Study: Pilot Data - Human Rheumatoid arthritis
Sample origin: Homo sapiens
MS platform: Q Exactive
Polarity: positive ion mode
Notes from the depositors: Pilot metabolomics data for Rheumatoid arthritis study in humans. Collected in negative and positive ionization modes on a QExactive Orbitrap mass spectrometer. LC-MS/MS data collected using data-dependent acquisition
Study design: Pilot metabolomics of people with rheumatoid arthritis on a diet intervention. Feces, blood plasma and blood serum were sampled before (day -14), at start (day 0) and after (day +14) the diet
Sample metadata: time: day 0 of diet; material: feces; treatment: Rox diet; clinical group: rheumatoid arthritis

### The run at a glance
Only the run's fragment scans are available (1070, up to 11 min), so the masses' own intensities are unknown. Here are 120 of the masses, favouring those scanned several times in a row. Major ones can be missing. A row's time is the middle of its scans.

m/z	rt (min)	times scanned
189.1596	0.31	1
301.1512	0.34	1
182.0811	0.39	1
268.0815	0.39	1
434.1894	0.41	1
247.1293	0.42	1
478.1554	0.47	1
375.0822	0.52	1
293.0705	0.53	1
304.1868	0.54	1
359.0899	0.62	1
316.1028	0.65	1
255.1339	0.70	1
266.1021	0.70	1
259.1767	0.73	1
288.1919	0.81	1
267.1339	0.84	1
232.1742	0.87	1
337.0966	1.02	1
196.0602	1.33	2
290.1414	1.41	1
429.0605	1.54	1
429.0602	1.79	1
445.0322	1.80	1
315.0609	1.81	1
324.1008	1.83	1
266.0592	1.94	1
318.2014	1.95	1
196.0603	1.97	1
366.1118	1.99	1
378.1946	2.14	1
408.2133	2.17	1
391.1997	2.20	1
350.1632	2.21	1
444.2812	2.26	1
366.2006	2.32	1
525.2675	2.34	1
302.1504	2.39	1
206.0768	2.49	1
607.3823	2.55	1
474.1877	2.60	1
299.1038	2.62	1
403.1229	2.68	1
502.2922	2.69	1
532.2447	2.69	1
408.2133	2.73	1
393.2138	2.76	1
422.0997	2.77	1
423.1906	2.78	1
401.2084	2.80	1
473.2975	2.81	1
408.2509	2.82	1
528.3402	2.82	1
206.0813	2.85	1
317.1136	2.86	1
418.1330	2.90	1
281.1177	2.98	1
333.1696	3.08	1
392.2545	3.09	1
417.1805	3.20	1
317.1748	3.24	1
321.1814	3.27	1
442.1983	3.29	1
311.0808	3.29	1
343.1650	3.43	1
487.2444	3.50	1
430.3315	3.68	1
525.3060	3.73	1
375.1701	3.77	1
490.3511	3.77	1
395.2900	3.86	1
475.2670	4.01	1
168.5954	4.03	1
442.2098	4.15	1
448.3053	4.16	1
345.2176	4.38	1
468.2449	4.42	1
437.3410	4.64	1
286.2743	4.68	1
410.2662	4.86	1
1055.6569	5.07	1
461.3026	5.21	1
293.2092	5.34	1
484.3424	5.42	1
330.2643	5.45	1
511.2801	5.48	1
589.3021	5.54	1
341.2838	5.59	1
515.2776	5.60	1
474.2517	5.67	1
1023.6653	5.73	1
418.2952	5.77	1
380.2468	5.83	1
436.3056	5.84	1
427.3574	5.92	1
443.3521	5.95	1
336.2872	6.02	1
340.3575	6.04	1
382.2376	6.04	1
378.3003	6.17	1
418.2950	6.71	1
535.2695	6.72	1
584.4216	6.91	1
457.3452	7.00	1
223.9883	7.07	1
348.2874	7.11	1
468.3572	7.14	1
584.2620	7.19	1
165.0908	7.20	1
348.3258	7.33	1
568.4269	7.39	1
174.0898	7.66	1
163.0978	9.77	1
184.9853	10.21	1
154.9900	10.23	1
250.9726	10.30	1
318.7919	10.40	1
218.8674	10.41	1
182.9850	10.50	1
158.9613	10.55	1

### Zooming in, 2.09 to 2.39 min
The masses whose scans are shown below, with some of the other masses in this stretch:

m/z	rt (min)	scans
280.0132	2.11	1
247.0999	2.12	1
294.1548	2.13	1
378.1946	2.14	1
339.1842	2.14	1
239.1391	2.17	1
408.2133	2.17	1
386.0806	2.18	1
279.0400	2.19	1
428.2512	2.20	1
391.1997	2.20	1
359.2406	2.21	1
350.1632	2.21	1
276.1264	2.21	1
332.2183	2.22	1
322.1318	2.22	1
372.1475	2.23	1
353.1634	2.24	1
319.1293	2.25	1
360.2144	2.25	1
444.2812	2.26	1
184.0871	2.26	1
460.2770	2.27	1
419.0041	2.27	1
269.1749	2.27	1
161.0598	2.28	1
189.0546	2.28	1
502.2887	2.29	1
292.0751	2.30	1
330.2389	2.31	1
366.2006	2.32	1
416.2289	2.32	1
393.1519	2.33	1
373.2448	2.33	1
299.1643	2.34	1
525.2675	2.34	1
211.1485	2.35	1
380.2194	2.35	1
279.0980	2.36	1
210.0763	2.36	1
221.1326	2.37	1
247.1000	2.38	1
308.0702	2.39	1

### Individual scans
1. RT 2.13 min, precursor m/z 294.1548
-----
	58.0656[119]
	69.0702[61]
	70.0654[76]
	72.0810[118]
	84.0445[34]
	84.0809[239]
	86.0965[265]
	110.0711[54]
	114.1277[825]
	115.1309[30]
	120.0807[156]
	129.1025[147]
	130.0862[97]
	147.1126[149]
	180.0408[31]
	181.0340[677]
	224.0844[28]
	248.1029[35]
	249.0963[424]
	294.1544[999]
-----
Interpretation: Best ion formula, uncertain: C12H24NO7+. This spectrum alone may not be enough to confirm it.
Possible structures for C12H23NO7 [M+H]+ (probability): CC(C)CC(NC(C=O)C(O)C(O)C(O)CO)C(=O)O: 24%; CC(C)CC(NCC(=O)C(O)C(O)C(O)CO)C(=O)O: 3%; something else: 73%

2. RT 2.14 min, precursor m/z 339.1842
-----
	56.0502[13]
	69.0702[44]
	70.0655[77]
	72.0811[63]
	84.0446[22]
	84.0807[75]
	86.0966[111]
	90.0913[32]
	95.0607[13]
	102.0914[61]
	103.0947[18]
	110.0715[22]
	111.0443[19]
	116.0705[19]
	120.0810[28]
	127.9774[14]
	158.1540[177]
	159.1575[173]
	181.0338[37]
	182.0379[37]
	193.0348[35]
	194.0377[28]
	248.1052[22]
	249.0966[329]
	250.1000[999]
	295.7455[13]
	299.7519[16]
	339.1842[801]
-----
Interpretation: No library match. No confident formula. By mass alone: 158.1540 C9H20NO+, 86.0966 C5H12N+, 84.0807 C5H10N+, 72.0811 C4H10N+, 70.0655 C4H8N+.

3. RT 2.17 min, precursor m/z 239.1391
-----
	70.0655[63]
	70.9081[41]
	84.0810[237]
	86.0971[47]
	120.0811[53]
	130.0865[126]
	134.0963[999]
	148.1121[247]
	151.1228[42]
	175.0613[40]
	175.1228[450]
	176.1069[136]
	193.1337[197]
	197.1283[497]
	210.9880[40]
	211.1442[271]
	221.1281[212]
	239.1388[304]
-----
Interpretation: Fragment formulas: 211.1442 C11H19N2O2+, 197.1283 C10H17N2O2+, 175.1228 C11H15N2+, 134.0963 C9H12N+. Ion C12H19N2O3+, likely [M+H]+ of C12H18N2O3; structure open.
Possible structures for C12H18N2O3 [M+H]+ (probability): CC(=O)NC(CCCCn1cccc1)C(=O)O (in silico): 13%; CC(=O)c1cccn1CCCCC(N)C(=O)O (in silico): 6%; something else: 81%

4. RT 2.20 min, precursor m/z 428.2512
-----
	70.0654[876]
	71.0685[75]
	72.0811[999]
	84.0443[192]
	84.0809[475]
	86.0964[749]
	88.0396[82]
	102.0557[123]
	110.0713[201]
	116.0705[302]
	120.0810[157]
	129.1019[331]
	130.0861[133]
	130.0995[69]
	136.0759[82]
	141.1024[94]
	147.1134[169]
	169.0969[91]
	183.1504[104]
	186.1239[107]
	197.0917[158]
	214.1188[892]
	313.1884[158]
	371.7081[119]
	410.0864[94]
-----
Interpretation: Assigned product ions: 214.1188 C9H16N3O3+, 129.1019 C6H13N2O+, 86.0964 C5H12N+, 84.0809 C5H10N+, 72.0811 C4H10N+, 70.0654 C4H8N+. Ion C19H34N5O6+, likely [M+H]+ of C19H33N5O6; structure open.

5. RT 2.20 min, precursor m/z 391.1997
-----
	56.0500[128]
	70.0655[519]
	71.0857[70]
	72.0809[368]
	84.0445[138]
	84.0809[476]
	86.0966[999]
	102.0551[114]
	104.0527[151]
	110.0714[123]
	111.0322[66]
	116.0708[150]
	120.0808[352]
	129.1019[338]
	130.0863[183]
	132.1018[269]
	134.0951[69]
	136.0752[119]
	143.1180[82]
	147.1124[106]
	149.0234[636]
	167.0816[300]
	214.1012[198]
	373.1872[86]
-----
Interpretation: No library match. Tentative formulas, best first: C16H31N4O5S+ 0.11. By mass alone: 120.0808 C8H10N+, 86.0966 C5H12N+, 84.0809 C5H10N+, 72.0809 C4H10N+, 70.0655 C4H8N+. Possible markers: 120.0808 (phenylalanine immonium), 86.0966 (leucine or isoleucine immonium), 84.0809 (lysine or pipecolate immonium).

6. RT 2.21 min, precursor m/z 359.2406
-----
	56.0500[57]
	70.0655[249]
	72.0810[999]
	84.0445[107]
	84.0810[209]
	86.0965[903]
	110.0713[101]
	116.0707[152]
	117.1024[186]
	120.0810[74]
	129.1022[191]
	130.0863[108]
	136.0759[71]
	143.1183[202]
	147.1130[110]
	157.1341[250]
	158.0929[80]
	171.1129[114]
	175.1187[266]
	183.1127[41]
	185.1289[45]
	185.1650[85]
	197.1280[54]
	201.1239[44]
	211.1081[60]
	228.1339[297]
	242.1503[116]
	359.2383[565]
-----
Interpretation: Fragment formulas: 228.1339 C10H18N3O3+, 175.1187 C6H15N4O2+, 157.1341 C8H17N2O+, 86.0965 C5H12N+, 72.0810 C4H10N+, 70.0655 C4H8N+. Ion C15H31N6O4+, likely [M+H]+ of C15H30N6O4; structure open.

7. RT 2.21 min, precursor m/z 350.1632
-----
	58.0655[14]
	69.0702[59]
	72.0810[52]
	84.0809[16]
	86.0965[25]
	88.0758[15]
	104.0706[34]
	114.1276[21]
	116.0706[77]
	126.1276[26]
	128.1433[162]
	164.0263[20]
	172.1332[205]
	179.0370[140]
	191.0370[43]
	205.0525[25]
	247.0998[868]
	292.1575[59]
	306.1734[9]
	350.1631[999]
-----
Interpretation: Assigned ions: 292.1575 C16H23ClN3+, 247.0998 C14H16ClN2+, 179.0370 C9H8ClN2+, 172.1332 C9H18NO2+, 128.1433 C8H18N+, 116.0706 C5H10NO2+. Ion C18H25ClN3O2+, likely [M+H]+ of C18H24ClN3O2; structure open.
Possible structures for C18H24ClN3O2 [M+H]+ (probability): CCN(CCCC(C)Nc1ccnc2cc(Cl)ccc12)CC(=O)O (in silico): 19%; something else: 81%

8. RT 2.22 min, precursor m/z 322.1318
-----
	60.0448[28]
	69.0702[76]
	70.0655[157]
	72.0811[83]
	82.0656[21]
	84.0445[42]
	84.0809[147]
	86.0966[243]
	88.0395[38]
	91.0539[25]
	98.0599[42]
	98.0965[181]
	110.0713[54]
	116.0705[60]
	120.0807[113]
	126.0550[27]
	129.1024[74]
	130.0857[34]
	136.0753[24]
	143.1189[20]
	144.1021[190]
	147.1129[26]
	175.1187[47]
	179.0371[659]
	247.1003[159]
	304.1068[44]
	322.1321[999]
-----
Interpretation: Assigned product ions: 179.0371 C9H8ClN2+, 144.1021 C7H14NO2+, 86.0966 C5H12N+. Ion C16H21ClN3O2+, likely [M+H]+ of C16H20ClN3O2; structure open.
Possible structures for C16H20ClN3O2 [M+H]+ (probability): CC(CCCNC(=O)CO)Nc1ccnc2cc(Cl)ccc12: 15%; CC(CCCNCC(=O)O)Nc1ccnc2cc(Cl)ccc12 (in silico): 13%; something else: 72%

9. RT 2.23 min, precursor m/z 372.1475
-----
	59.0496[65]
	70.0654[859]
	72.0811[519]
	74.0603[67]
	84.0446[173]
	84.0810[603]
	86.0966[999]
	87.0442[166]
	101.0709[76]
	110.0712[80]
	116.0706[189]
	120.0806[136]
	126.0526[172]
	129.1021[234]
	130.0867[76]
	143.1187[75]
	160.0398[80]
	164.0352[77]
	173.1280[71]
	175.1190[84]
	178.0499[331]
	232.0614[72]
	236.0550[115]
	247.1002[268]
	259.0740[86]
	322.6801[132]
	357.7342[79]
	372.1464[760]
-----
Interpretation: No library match. Tentative formulas, best first: C20H23ClN3O2+ 0.66. Top candidate: [M+H]+ of C20H22ClN3O2. Assuming C20H23ClN3O2+: fragments: 86.0966 C5H12N+, 70.0654 C4H8N+.

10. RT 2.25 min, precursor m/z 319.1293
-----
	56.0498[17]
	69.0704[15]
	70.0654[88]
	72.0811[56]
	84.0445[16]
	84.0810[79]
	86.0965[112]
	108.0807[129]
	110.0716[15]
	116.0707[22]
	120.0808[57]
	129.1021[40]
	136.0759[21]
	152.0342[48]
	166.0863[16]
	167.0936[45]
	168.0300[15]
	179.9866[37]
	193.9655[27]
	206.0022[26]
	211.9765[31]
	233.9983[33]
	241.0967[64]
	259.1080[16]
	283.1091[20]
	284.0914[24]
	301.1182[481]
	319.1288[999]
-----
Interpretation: Assigned ions: 301.1182 C16H17N2O4+, 108.0807 C7H10N+, 86.0965 C5H12N+, 70.0654 C4H8N+. Level 4: C16H18N2O5 | [M+H]+.

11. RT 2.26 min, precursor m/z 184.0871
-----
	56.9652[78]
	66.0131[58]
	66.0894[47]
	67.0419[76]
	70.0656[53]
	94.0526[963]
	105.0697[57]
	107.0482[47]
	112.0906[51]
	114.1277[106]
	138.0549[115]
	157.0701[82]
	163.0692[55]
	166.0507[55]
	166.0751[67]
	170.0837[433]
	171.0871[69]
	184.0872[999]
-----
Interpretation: Ion C11H10N3+, likely [M+H]+ of C11H9N3; structure open.

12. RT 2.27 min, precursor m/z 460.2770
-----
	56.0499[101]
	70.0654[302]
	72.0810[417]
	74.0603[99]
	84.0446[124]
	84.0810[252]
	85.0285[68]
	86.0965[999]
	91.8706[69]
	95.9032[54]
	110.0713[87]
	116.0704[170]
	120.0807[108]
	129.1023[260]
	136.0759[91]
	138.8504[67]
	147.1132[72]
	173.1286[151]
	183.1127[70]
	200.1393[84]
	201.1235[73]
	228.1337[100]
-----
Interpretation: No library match. Tentative formulas, best first: C20H38N5O7+ 0.08. By mass alone: 129.1023 C6H13N2O+, 86.0965 C5H12N+, 84.0810 C5H10N+, 72.0810 C4H10N+, 70.0654 C4H8N+. Possible markers: 86.0965 (leucine or isoleucine immonium), 84.0810 (lysine or pipecolate immonium), 70.0654 (proline immonium).

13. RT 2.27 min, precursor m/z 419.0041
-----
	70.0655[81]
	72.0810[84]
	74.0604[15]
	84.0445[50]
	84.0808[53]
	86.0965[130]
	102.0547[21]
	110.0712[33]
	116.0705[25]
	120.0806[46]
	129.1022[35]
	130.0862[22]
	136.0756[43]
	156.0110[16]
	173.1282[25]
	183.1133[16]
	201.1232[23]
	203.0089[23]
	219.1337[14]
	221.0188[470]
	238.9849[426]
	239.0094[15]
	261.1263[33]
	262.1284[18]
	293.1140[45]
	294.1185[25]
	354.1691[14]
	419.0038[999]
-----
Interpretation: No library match. No confident formula. By mass alone: 86.0965 C5H12N+, 84.0808 C5H10N+, 84.0445 C4H6NO+, 72.0810 C4H10N+, 70.0655 C4H8N+. Possible markers: 86.0965 (leucine or isoleucine immonium), 70.0655 (proline immonium).

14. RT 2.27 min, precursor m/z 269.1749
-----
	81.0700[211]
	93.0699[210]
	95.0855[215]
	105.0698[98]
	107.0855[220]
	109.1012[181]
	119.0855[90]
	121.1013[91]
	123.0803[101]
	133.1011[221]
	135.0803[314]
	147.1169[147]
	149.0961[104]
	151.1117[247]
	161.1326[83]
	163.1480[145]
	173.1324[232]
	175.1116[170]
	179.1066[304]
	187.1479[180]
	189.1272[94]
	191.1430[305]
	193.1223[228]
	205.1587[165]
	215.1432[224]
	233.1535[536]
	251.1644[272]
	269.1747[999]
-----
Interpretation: Peaks explained: 251.1644 C15H23O3+, 233.1535 C15H21O2+, 191.1430 C13H19O+, 135.0803 C9H11O+. Level 3: related to the [M+H]+ ion of Verrucarol, CC1=CC2OC3CC(O)C(C)(C2(CO)CC1)C31CO1, with +H2 (+2.0157 Da). That gives C15H24O4 ([M+H]+). The formula is firmer than the structure.

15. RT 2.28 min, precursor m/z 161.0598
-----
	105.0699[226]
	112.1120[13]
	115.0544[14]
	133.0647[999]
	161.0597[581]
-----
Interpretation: Fragments: 133.0647 C9H9O+, 105.0699 C8H9+. Composition C10H9O2+; not identified further.

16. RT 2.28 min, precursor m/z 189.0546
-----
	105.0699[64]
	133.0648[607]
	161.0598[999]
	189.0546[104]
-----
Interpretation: Fragment formulas: 161.0598 C10H9O2+, 133.0648 C9H9O+, 105.0699 C8H9+. Composition C11H9O3+; not identified further.

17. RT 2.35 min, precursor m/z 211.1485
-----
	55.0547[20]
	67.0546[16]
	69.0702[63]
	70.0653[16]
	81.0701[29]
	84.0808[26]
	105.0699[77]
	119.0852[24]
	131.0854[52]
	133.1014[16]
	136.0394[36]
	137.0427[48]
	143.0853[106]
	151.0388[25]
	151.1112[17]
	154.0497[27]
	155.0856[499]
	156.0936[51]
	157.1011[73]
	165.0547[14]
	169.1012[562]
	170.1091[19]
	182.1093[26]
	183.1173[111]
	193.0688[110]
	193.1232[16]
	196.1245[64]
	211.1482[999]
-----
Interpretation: Composition C16H19+; not identified further.

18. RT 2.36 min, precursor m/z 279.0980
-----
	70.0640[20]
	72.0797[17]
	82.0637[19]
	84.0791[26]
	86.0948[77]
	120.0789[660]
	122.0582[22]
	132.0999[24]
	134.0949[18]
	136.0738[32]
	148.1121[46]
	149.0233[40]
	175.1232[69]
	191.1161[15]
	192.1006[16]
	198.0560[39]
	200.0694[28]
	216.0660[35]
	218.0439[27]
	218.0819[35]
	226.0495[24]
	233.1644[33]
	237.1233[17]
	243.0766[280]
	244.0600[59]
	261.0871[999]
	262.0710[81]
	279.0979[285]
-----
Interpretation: Fragment formulas: 261.0871 C13H13N2O4+, 243.0766 C13H11N2O3+. Composition C13H15N2O5+; not identified further.

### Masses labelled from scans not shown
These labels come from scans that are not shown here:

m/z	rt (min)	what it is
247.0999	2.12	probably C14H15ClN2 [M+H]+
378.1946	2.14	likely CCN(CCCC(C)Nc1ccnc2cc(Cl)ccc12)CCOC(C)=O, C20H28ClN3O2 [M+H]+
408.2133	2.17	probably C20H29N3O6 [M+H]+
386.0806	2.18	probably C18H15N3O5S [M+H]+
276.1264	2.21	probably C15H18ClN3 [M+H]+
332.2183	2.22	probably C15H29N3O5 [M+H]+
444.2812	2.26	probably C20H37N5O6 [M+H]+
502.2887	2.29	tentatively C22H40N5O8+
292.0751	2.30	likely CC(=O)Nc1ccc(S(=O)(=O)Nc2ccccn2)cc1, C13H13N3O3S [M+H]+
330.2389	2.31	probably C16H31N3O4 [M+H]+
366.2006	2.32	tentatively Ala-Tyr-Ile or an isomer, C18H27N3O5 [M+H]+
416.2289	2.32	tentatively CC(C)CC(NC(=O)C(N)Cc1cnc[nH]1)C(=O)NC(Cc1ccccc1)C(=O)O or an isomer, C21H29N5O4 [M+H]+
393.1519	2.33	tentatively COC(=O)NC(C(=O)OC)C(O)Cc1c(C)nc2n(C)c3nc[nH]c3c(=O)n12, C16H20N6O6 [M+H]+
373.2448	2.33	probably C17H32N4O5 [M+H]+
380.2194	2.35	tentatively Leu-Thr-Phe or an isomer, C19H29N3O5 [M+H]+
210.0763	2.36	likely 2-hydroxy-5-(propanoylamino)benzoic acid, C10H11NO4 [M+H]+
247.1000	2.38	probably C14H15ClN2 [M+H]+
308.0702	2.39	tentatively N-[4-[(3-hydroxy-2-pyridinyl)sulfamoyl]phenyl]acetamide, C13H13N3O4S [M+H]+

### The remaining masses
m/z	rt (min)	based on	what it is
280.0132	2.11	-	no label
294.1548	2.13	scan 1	tentatively C12H24NO7+
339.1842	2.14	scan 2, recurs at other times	no label (perhaps background, or a peak's tail)
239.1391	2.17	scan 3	probably C12H18N2O3 [M+H]+
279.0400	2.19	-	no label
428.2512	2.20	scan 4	probably C19H33N5O6 [M+H]+
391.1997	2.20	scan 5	no label
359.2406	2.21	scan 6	probably C15H30N6O4 [M+H]+
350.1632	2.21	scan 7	probably C18H24ClN3O2 [M+H]+
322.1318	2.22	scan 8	probably C16H20ClN3O2 [M+H]+
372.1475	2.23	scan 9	no label
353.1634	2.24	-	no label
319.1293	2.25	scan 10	probably C16H18N2O5 [M+H]+
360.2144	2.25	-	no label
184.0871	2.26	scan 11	probably C11H9N3 [M+H]+
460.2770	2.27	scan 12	no label
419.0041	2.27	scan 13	no label
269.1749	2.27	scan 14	probably C15H24O4 [M+H]+
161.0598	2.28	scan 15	C10H9O2+
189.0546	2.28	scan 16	C11H9O3+
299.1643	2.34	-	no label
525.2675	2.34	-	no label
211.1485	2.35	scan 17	C16H19+
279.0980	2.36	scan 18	C13H15N2O5+
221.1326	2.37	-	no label